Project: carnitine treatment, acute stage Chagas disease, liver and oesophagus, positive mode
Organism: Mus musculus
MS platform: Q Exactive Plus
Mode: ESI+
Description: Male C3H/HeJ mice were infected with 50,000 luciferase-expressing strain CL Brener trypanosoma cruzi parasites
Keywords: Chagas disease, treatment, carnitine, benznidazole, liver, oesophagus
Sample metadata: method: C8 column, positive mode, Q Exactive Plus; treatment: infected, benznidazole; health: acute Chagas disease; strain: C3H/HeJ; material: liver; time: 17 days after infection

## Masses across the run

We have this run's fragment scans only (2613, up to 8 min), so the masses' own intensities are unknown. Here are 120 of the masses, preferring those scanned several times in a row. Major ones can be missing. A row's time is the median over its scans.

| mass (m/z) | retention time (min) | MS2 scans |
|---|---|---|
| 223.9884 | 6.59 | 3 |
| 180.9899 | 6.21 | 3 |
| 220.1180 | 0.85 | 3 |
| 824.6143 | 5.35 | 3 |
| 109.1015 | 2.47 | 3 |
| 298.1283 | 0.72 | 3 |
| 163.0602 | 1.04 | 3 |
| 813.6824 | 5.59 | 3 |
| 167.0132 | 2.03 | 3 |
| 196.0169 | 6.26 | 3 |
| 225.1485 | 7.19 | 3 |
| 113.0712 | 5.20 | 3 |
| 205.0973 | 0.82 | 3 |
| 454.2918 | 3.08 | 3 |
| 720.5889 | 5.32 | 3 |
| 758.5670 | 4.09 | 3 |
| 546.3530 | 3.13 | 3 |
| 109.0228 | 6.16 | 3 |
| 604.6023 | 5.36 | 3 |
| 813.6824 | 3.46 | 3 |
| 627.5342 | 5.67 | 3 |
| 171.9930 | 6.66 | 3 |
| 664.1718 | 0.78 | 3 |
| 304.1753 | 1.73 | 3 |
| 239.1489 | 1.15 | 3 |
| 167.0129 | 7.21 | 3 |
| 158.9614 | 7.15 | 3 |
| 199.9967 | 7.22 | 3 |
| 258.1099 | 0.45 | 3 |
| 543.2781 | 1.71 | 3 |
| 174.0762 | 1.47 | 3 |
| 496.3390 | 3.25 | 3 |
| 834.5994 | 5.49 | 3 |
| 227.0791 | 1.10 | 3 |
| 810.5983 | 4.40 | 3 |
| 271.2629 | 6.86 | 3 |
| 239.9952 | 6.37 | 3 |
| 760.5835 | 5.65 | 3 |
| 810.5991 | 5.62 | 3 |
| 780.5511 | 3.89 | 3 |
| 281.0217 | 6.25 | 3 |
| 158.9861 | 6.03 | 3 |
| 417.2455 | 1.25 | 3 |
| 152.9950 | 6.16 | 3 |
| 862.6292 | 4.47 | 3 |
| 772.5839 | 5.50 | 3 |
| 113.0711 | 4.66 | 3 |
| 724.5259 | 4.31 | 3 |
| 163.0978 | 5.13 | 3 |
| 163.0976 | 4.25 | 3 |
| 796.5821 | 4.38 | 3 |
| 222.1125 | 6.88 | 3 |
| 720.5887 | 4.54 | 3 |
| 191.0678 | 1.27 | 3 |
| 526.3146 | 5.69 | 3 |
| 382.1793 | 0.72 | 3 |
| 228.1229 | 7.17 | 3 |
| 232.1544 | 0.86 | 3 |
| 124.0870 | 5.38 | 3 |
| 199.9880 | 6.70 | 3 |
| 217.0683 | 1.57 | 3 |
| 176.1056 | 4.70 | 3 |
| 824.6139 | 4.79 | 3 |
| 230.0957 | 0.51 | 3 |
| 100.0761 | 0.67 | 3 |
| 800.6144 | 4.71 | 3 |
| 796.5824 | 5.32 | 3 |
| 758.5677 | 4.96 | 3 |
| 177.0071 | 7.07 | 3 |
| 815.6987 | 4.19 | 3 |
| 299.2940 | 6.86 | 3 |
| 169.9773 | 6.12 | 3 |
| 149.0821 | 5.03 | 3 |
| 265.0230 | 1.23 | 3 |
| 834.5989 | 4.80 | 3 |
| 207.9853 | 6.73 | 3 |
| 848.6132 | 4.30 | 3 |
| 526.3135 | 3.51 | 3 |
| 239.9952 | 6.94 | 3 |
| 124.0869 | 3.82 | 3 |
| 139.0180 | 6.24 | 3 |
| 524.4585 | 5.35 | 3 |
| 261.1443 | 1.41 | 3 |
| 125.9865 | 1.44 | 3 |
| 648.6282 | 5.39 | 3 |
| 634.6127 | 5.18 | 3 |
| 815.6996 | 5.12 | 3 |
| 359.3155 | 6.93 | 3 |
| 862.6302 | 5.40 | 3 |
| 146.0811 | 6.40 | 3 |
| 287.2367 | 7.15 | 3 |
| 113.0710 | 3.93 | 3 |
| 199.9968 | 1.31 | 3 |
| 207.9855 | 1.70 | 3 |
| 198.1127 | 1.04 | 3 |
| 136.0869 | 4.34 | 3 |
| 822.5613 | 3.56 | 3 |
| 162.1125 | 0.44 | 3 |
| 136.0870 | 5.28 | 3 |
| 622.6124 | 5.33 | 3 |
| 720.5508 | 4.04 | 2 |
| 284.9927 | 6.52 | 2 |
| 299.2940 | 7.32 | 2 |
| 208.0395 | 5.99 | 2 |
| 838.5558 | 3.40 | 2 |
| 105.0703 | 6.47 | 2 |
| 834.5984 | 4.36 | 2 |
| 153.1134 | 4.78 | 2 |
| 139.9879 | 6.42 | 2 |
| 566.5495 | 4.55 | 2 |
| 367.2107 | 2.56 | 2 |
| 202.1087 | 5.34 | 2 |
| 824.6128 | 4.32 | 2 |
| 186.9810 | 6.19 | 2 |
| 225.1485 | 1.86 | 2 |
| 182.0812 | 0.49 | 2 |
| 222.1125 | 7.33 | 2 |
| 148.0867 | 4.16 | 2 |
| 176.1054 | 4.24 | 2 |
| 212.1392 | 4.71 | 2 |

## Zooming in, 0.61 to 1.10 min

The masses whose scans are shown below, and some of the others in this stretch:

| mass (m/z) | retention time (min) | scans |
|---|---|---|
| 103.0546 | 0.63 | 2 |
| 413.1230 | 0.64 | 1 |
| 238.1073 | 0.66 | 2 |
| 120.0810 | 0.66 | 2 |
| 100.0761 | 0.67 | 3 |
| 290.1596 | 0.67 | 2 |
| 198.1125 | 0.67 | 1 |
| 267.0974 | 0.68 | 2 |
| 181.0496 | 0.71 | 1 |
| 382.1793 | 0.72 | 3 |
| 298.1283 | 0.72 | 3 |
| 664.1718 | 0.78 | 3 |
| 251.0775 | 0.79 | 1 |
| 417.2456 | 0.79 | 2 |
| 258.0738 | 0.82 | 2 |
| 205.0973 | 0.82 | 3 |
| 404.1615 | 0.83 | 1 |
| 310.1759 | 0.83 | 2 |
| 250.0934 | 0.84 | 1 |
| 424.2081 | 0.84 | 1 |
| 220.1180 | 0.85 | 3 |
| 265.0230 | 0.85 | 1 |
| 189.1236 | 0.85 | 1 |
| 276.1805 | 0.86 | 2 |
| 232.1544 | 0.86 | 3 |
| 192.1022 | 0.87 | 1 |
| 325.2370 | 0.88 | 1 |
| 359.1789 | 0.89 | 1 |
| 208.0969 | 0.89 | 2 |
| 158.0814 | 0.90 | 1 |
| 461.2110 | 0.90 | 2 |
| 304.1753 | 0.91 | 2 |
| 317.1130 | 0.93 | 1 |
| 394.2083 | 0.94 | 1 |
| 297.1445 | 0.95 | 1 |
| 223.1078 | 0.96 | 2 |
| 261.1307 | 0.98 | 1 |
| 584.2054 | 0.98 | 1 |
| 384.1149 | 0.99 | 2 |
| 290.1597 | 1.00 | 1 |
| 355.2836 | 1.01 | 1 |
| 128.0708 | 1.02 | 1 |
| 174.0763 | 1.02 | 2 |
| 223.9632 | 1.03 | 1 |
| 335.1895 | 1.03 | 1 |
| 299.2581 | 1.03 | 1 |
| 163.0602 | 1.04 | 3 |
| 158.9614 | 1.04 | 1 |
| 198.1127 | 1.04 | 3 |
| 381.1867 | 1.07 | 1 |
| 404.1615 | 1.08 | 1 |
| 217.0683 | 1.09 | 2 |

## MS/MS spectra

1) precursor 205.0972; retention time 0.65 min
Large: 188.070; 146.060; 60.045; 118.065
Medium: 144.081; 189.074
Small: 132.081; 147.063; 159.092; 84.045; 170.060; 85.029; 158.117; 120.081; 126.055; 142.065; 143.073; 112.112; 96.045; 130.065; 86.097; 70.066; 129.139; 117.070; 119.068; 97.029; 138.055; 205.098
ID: [M+H]+ of C11H12N2O2. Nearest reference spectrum Tryptophan, NC(Cc1c[nH]c2ccccc12)C(=O)O; the fit is partial, so an isomer is as likely. Ambiguous: O=C(O)CNCc1c[nH]c2ccccc12 fits too. Compound class: Indoles and derivatives.
Fragment ions:
- 117.070 C9H9+ loss of C2H4N2O2
- 118.065 C8H8N+ loss of C3H5NO2
- 130.065 C9H8N+ loss of C2H5NO2
- 132.081 C9H10N+ loss of C2H3NO2
- 142.065 C10H8N+ loss of CH5NO2
- 144.081 C10H10N+ loss of CH3NO2
- 146.060 C9H8NO+ loss of C2H5NO
- 159.092 C10H11N2+ loss of CH2O2
- 170.060 C11H8NO+ loss of H2O + NH3
- 188.070 C11H10NO2+ loss of NH3
- 205.098 precursor

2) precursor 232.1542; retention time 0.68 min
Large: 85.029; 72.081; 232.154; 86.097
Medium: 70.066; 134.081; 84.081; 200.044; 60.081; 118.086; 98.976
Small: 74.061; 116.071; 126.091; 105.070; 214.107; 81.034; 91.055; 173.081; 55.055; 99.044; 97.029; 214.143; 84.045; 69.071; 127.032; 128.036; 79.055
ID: [M+H]+ of CAR 4:0, C11H21NO4 (rule-based lipid annotation).
Fragment ions:
- 55.055 C4H7+
- 60.081 C3H10N+
- 69.071 C5H9+
- 70.066 C4H8N+
- 72.081 C4H10N+
- 74.061 C3H8NO+
- 79.055 C6H7+
- 81.034 C5H5O+
- 84.045 C4H6NO+
- 84.081 C5H10N+
- 85.029 C4H5O2+
- 86.097 C5H12N+
- 91.055 C7H7+
- 97.029 C5H5O2+
- 99.044 C5H7O2+
- 105.070 C8H9+
- 116.071 C5H10NO2+
- 118.086 C5H12NO2+
- 126.091 C7H12NO+
- 134.081 C5H12NO3+ loss of C6H10O
- 173.081 C8H13O4+ loss of C3H9N
- 214.143 C11H20NO3+ loss of H2O
- 232.154 precursor

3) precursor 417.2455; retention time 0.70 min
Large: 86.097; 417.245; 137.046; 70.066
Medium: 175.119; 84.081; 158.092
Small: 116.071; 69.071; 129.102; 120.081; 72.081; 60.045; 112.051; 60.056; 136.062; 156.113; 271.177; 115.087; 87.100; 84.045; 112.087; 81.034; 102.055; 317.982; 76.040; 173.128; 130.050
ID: Likely formula C17H32N6O6 ([M+H]+, ion C17H33N6O6+). Class: Polypeptides.
Fragment ions:
- 60.045 C2H6NO+
- 69.071 C5H9+
- 70.066 C4H8N+
- 72.081 C4H10N+
- 81.034 C5H5O+
- 84.045 C4H6NO+
- 84.081 C5H10N+
- 86.097 C5H12N+
- 112.051 C4H6N3O+
- 112.087 C5H10N3+
- 115.087 C5H11N2O+
- 116.071 C5H10NO2+
- 120.081 C8H10N+
- 129.102 C6H13N2O+
- 136.062 C5H6N5+
- 156.113 C7H14N3O+
- 158.092 C6H12N3O2+
- 175.119 C6H15N4O2+
- 271.177 C12H23N4O3+
- 417.245 precursor

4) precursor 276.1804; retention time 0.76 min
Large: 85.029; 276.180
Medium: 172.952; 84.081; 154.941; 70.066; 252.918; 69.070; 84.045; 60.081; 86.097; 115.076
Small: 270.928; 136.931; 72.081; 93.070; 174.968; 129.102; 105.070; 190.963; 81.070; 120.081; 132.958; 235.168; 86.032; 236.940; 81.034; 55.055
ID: Level 3: CAR 6:0;O | C13H25NO5 | [M+H]+.
Fragment ions:
- 55.055 C4H7+
- 60.081 C3H10N+
- 69.070 C5H9+
- 70.066 C4H8N+
- 72.081 C4H10N+
- 81.034 C5H5O+
- 81.070 C6H9+
- 84.045 C4H6NO+
- 84.081 C5H10N+
- 85.029 C4H5O2+
- 86.097 C5H12N+
- 93.070 C7H9+
- 105.070 C8H9+
- 115.076 C6H11O2+
- 120.081 C8H10N+
- 276.180 precursor

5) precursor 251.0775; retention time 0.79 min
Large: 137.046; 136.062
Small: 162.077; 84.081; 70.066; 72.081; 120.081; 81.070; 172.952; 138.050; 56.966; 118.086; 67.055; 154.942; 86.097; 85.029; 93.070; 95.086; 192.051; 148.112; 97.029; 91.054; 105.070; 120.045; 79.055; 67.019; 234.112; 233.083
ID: The ion is C10H11N4O4+. This ion alone may not settle the call.
Fragment ions:
- 70.066 C4H8N+
- 81.070 C6H9+
- 120.081 C8H10N+
- 137.046 C5H5N4O+

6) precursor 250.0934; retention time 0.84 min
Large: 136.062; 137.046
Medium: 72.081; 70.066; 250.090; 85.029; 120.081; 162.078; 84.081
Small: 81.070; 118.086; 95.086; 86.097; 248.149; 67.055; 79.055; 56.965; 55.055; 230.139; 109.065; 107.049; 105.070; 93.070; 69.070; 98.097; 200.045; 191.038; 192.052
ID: Tentative composition C10H12N5O3+.
Ranked candidates:
- Adenosine, Nc1ncnc2c1ncn2C1OC(CO)C(O)C1O as [M+H-H2O]+ 12%
- 5-oxo-5-(7H-purin-6-ylamino)pentanoic acid, O=C(O)CCCC(=O)Nc1ncnc2nc[nH]c12 as [M+H]+ 7%
- Nc1ncnc2c1ncn2C1OC(CO)=CC1O as [M+H]+ 5%
- Nc1ncnc2c1ncn2C1C=C(O)C(CO)O1 as [M+H]+ (in silico) 4%
- something else 72%
Fragment ions:
- 55.055 C4H7+
- 67.055 C5H7+
- 69.070 C5H9+
- 70.066 C4H8N+
- 79.055 C6H7+
- 81.070 C6H9+
- 85.029 C4H5O2+
- 93.070 C7H9+
- 95.086 C7H11+
- 107.049 C7H7O+
- 109.065 C7H9O+
- 120.081 C8H10N+
- 136.062 C5H6N5+
- 137.046 C5H5N4O+
- 162.078 C7H8N5+ loss of C3H4O3
- 192.052 C7H6N5O2+ loss of C3H6O

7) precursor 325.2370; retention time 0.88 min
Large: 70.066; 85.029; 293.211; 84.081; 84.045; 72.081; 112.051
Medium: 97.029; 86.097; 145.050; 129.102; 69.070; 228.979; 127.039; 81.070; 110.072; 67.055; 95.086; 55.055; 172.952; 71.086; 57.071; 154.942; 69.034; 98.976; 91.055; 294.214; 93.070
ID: Mass differences fit CH4O to 293.211. Small ions: 112.051 C4H6N3O+, 110.072 C5H8N3+, 97.029 C5H5O2+, 95.086 C7H11+, 93.070 C7H9+, 91.055 C7H7+, 86.097 C5H12N+, 85.029 C4H5O2+, 84.081 C5H10N+, 84.045 C4H6NO+, 81.070 C6H9+, 72.081 C4H10N+, 71.086 C5H11+, 70.066 C4H8N+, 69.070 C5H9+, 69.034 C4H5O+, 67.055 C5H7+, 57.071 C4H9+, 55.055 C4H7+. Formula: undetermined. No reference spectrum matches.

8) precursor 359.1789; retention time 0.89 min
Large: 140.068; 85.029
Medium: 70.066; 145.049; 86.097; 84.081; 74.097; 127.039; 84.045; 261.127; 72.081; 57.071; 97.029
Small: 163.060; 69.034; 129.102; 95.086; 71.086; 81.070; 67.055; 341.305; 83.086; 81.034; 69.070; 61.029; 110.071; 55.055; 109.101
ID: Small ions: 97.029 C5H5O2+, 95.086 C7H11+, 86.097 C5H12N+, 85.029 C4H5O2+, 84.081 C5H10N+, 84.045 C4H6NO+, 83.086 C6H11+, 81.070 C6H9+, 81.034 C5H5O+, 74.097 C4H12N+, 72.081 C4H10N+, 71.086 C5H11+, 70.066 C4H8N+, 69.034 C4H5O+, 67.055 C5H7+, 57.071 C4H9+. Formula: undetermined. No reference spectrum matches.

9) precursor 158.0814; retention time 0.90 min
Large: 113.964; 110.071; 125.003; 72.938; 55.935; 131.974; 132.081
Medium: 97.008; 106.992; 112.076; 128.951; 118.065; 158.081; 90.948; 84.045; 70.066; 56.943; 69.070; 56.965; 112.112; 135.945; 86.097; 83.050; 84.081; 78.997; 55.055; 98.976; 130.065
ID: Tentative composition C7H12NO3+. The call may need more than this one scan. Much of the strong signal is not assigned to this ion.

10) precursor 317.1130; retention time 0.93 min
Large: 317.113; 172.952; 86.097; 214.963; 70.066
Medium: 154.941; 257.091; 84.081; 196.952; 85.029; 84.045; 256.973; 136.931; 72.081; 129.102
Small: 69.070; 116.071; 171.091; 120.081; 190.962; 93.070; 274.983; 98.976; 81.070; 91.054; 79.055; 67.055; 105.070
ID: Tentative composition C16H17N2O5+. The call may need more than this one scan.

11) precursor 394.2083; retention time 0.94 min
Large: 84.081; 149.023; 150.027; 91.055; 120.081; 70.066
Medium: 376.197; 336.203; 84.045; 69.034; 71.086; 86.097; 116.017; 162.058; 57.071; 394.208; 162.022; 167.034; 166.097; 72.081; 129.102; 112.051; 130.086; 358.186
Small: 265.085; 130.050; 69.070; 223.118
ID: Small ions: 166.097 C8H12N3O+, 130.050 C5H8NO3+, 120.081 C8H10N+, 112.051 C4H6N3O+, 91.055 C7H7+, 86.097 C5H12N+, 84.081 C5H10N+, 84.045 C4H6NO+, 72.081 C4H10N+, 71.086 C5H11+, 70.066 C4H8N+, 69.070 C5H9+, 69.034 C4H5O+, 57.071 C4H9+. Tentative formulas, best first: C18H28N5O5+, score 0.37. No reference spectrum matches.

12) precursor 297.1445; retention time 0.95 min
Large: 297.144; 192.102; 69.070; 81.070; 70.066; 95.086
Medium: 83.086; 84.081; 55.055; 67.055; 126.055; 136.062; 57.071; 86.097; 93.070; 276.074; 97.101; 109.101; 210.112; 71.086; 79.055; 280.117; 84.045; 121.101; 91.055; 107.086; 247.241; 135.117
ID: Tentative composition C14H21N2O5+. This scan alone may not settle the call.
Fragment ions:
- 55.055 C4H7+
- 57.071 C4H9+
- 67.055 C5H7+
- 69.070 C5H9+
- 70.066 C4H8N+
- 71.086 C5H11+
- 79.055 C6H7+
- 81.070 C6H9+
- 83.086 C6H11+
- 84.045 C4H6NO+
- 84.081 C5H10N+
- 86.097 C5H12N+
- 91.055 C7H7+
- 93.070 C7H9+
- 95.086 C7H11+
- 97.101 C7H13+
- 107.086 C8H11+
- 109.101 C8H13+
- 121.101 C9H13+
- 126.055 C6H8NO2+
- 135.117 C10H15+
- 136.062 C4H10NO4+
- 192.102 C11H14NO2+
- 210.112 C11H16NO3+ loss of C3H5NO2
- 297.144 precursor

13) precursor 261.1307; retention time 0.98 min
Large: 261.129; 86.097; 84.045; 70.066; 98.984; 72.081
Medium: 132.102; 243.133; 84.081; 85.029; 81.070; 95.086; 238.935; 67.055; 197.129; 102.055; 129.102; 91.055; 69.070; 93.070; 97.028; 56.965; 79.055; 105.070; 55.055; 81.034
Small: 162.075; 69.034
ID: Small ions: 105.070 C8H9+, 102.055 C4H8NO2+, 95.086 C7H11+, 93.070 C7H9+, 91.055 C7H7+, 86.097 C5H12N+, 84.081 C5H10N+, 84.045 C4H6NO+, 81.070 C6H9+, 81.034 C5H5O+, 79.055 C6H7+, 72.081 C4H10N+, 69.070 C5H9+, 69.034 C4H5O+, 67.055 C5H7+, 55.055 C4H7+. Formula: undetermined. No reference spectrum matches.

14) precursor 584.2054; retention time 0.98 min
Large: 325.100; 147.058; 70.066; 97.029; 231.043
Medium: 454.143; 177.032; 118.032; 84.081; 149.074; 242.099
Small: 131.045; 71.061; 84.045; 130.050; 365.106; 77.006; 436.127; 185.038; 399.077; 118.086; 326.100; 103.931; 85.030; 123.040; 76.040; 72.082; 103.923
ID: Likely formula C21H37N5O10S2 ([M+H]+, ion C21H38N5O10S2+). This scan alone may not settle the call.
Ranked candidates for C21H37N5O10S2 [M+H]+:
- CC(C)(CO)C(O)C(=O)NCCC(=O)NCCSSCC(NC(=O)CCC(N)C(=O)O)C(=O)NCC(=O)O (in silico) 19%
- something else 81%
Fragment ions:
- 70.066 C4H8N+
- 71.061 C3H7N2+
- 72.082 C4H10N+
- 77.006 C2H5OS+
- 84.045 C4H6NO+
- 84.081 C5H10N+
- 85.030 C4H5O2+
- 97.029 C5H5O2+
- 118.032 C4H8NOS+
- 118.086 C5H12NO2+
- 123.040 C2H7N2O4+
- 130.050 C5H8NO3+
- 131.045 C4H7N2O3+
- 147.058 C5H11N2OS+
- 149.074 C5H13N2OS+
- 185.038 C7H9N2O2S+
- 454.143 C15H28N5O7S2+

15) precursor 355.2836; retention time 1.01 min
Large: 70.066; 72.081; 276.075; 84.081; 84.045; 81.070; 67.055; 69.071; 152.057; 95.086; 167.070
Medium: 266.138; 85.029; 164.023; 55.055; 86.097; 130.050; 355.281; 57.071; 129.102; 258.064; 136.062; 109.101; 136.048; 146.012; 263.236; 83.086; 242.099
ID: Small ions: 130.050 C5H8NO3+, 109.101 C8H13+, 95.086 C7H11+, 86.097 C5H12N+, 85.029 C4H5O2+, 84.081 C5H10N+, 84.045 C4H6NO+, 83.086 C6H11+, 81.070 C6H9+, 72.081 C4H10N+, 70.066 C4H8N+, 69.071 C5H9+, 67.055 C5H7+, 57.071 C4H9+, 55.055 C4H7+. Formula: undetermined. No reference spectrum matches.

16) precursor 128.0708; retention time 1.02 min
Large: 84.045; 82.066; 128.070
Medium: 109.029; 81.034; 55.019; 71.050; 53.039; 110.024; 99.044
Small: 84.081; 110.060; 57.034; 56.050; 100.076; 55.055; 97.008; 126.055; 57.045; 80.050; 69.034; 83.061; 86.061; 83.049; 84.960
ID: The ion is C6H10NO2+.
Fragment ions:
- 53.039 C4H5+ loss of C2H5NO2
- 55.019 C3H3O+ loss of C3H7NO
- 55.055 C4H7+ loss of C2H3NO2
- 56.050 C3H6N+ loss of C3H4O2
- 57.034 C3H5O+ loss of C3H5NO
- 71.050 C4H7O+ loss of C2H3NO
- 80.050 C5H6N+ loss of CH4O2
- 81.034 C5H5O+ loss of CH5NO
- 82.066 C5H8N+ loss of CH2O2
- 84.045 C4H6NO+ loss of C2H4O
- 84.081 C5H10N+ loss of CO2
- 99.044 C5H7O2+ loss of CH3N
- 100.076 C5H10NO+ loss of CO
- 110.060 C6H8NO+ loss of H2O
- 128.070 precursor

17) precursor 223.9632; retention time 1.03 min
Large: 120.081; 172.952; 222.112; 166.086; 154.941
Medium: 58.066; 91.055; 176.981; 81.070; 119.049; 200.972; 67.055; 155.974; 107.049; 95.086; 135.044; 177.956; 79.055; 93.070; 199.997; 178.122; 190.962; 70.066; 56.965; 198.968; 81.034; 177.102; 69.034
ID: Formula: undetermined. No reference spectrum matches.

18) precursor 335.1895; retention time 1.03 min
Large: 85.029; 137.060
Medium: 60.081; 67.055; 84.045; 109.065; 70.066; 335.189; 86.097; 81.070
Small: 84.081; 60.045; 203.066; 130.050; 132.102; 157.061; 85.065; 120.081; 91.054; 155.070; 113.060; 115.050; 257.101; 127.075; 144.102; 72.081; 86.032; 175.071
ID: Small ions: 130.050 C5H8NO3+, 120.081 C8H10N+, 115.050 C4H7N2O2+, 113.060 C6H9O2+, 109.065 C7H9O+, 91.054 C7H7+, 86.097 C5H12N+, 85.065 C5H9O+, 85.029 C4H5O2+, 84.081 C5H10N+, 84.045 C4H6NO+, 81.070 C6H9+, 70.066 C4H8N+, 67.055 C5H7+, 60.081 C3H10N+, 60.045 C2H6NO+. Formula: undetermined. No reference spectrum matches.

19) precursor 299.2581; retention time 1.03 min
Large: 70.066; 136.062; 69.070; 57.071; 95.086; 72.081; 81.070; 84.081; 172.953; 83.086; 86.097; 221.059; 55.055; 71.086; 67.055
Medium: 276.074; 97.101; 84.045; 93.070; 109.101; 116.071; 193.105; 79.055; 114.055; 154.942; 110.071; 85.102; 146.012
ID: Small ions: 109.101 C8H13+, 97.101 C7H13+, 95.086 C7H11+, 93.070 C7H9+, 86.097 C5H12N+, 85.102 C6H13+, 84.081 C5H10N+, 84.045 C4H6NO+, 83.086 C6H11+, 81.070 C6H9+, 79.055 C6H7+, 72.081 C4H10N+, 71.086 C5H11+, 70.066 C4H8N+, 69.070 C5H9+, 67.055 C5H7+, 57.071 C4H9+, 55.055 C4H7+. Formula: undetermined. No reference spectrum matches.

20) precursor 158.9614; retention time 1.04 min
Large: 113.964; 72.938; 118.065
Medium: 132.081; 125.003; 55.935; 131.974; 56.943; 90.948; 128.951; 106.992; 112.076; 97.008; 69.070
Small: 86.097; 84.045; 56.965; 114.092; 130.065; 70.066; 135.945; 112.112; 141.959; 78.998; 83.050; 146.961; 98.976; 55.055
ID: Likely salt cluster ion.

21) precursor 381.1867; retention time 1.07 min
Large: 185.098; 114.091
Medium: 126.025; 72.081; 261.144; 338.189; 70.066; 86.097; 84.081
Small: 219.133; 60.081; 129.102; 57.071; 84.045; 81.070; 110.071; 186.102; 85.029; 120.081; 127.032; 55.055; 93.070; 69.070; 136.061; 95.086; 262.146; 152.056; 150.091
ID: Small ions: 120.081 C8H10N+, 110.071 C5H8N3+, 86.097 C5H12N+, 85.029 C4H5O2+, 84.081 C5H10N+, 84.045 C4H6NO+, 81.070 C6H9+, 72.081 C4H10N+, 70.066 C4H8N+, 60.081 C3H10N+, 57.071 C4H9+, 55.055 C4H7+. Formula: undetermined. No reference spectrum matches.

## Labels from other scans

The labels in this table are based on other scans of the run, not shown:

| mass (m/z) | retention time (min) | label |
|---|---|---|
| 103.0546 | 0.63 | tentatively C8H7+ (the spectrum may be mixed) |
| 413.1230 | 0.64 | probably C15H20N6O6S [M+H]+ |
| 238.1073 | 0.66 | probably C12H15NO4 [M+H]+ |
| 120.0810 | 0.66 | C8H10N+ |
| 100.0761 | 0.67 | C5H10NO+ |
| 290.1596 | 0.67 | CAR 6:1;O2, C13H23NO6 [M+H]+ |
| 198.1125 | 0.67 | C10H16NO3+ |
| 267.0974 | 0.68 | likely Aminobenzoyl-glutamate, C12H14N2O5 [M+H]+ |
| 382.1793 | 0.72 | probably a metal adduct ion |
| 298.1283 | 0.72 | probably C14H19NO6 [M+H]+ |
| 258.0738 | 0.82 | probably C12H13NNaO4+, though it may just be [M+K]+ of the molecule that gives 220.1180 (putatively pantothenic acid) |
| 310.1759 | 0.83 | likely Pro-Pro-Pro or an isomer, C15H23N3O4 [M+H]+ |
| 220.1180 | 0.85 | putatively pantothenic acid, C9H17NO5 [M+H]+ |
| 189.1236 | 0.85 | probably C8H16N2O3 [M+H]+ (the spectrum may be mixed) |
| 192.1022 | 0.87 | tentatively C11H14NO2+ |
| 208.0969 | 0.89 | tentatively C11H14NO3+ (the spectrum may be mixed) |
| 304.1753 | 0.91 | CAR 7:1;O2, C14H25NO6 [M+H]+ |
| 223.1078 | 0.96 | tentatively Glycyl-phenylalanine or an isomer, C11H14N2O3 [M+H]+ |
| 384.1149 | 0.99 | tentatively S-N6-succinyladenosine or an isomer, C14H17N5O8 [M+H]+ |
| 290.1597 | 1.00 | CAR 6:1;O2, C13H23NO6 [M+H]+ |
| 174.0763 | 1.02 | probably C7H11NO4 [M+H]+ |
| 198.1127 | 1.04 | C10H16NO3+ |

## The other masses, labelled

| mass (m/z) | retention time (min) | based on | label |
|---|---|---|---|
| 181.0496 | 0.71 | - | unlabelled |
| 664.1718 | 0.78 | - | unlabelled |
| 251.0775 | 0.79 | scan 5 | probably C10H11N4O4+ |
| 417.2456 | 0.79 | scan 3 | probably C17H32N6O6 [M+H]+ |
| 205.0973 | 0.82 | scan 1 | tentatively Tryptophan or an isomer, C11H12N2O2 [M+H]+ |
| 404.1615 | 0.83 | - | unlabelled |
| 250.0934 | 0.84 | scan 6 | tentatively C10H12N5O3+ |
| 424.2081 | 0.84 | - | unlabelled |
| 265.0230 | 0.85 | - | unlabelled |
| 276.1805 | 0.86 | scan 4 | CAR 6:0;O, C13H25NO5 [M+H]+ |
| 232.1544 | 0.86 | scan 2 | CAR 4:0, C11H21NO4 [M+H]+ |
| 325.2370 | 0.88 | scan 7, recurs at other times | unlabelled (perhaps background, or a peak's tail) |
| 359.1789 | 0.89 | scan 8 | unlabelled |
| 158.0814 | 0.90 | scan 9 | tentatively C7H12NO3+ (the spectrum may be mixed) |
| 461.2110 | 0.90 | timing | probably [2M+Na]+ of the molecule that gives 220.1180 (putatively pantothenic acid) |
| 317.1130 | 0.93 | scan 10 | tentatively C16H17N2O5+ |
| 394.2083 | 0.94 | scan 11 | unlabelled |
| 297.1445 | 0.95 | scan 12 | tentatively C14H21N2O5+ |
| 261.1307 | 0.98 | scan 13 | unlabelled |
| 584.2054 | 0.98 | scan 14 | probably C21H37N5O10S2 [M+H]+ |
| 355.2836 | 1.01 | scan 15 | unlabelled |
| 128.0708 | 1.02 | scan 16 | C6H10NO2+ |
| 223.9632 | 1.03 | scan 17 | unlabelled |
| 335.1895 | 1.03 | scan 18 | unlabelled |
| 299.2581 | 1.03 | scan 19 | unlabelled |
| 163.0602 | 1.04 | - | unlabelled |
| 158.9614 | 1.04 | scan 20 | probably a salt cluster ion |
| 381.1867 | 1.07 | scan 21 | unlabelled |
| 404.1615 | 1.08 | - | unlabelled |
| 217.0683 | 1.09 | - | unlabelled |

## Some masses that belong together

- At 0.85 min, 2 masses probably come from one molecule, putatively pantothenic acid (C9H17NO5): 220.1180 [M+H]+ and 461.2110 [2M+Na]+.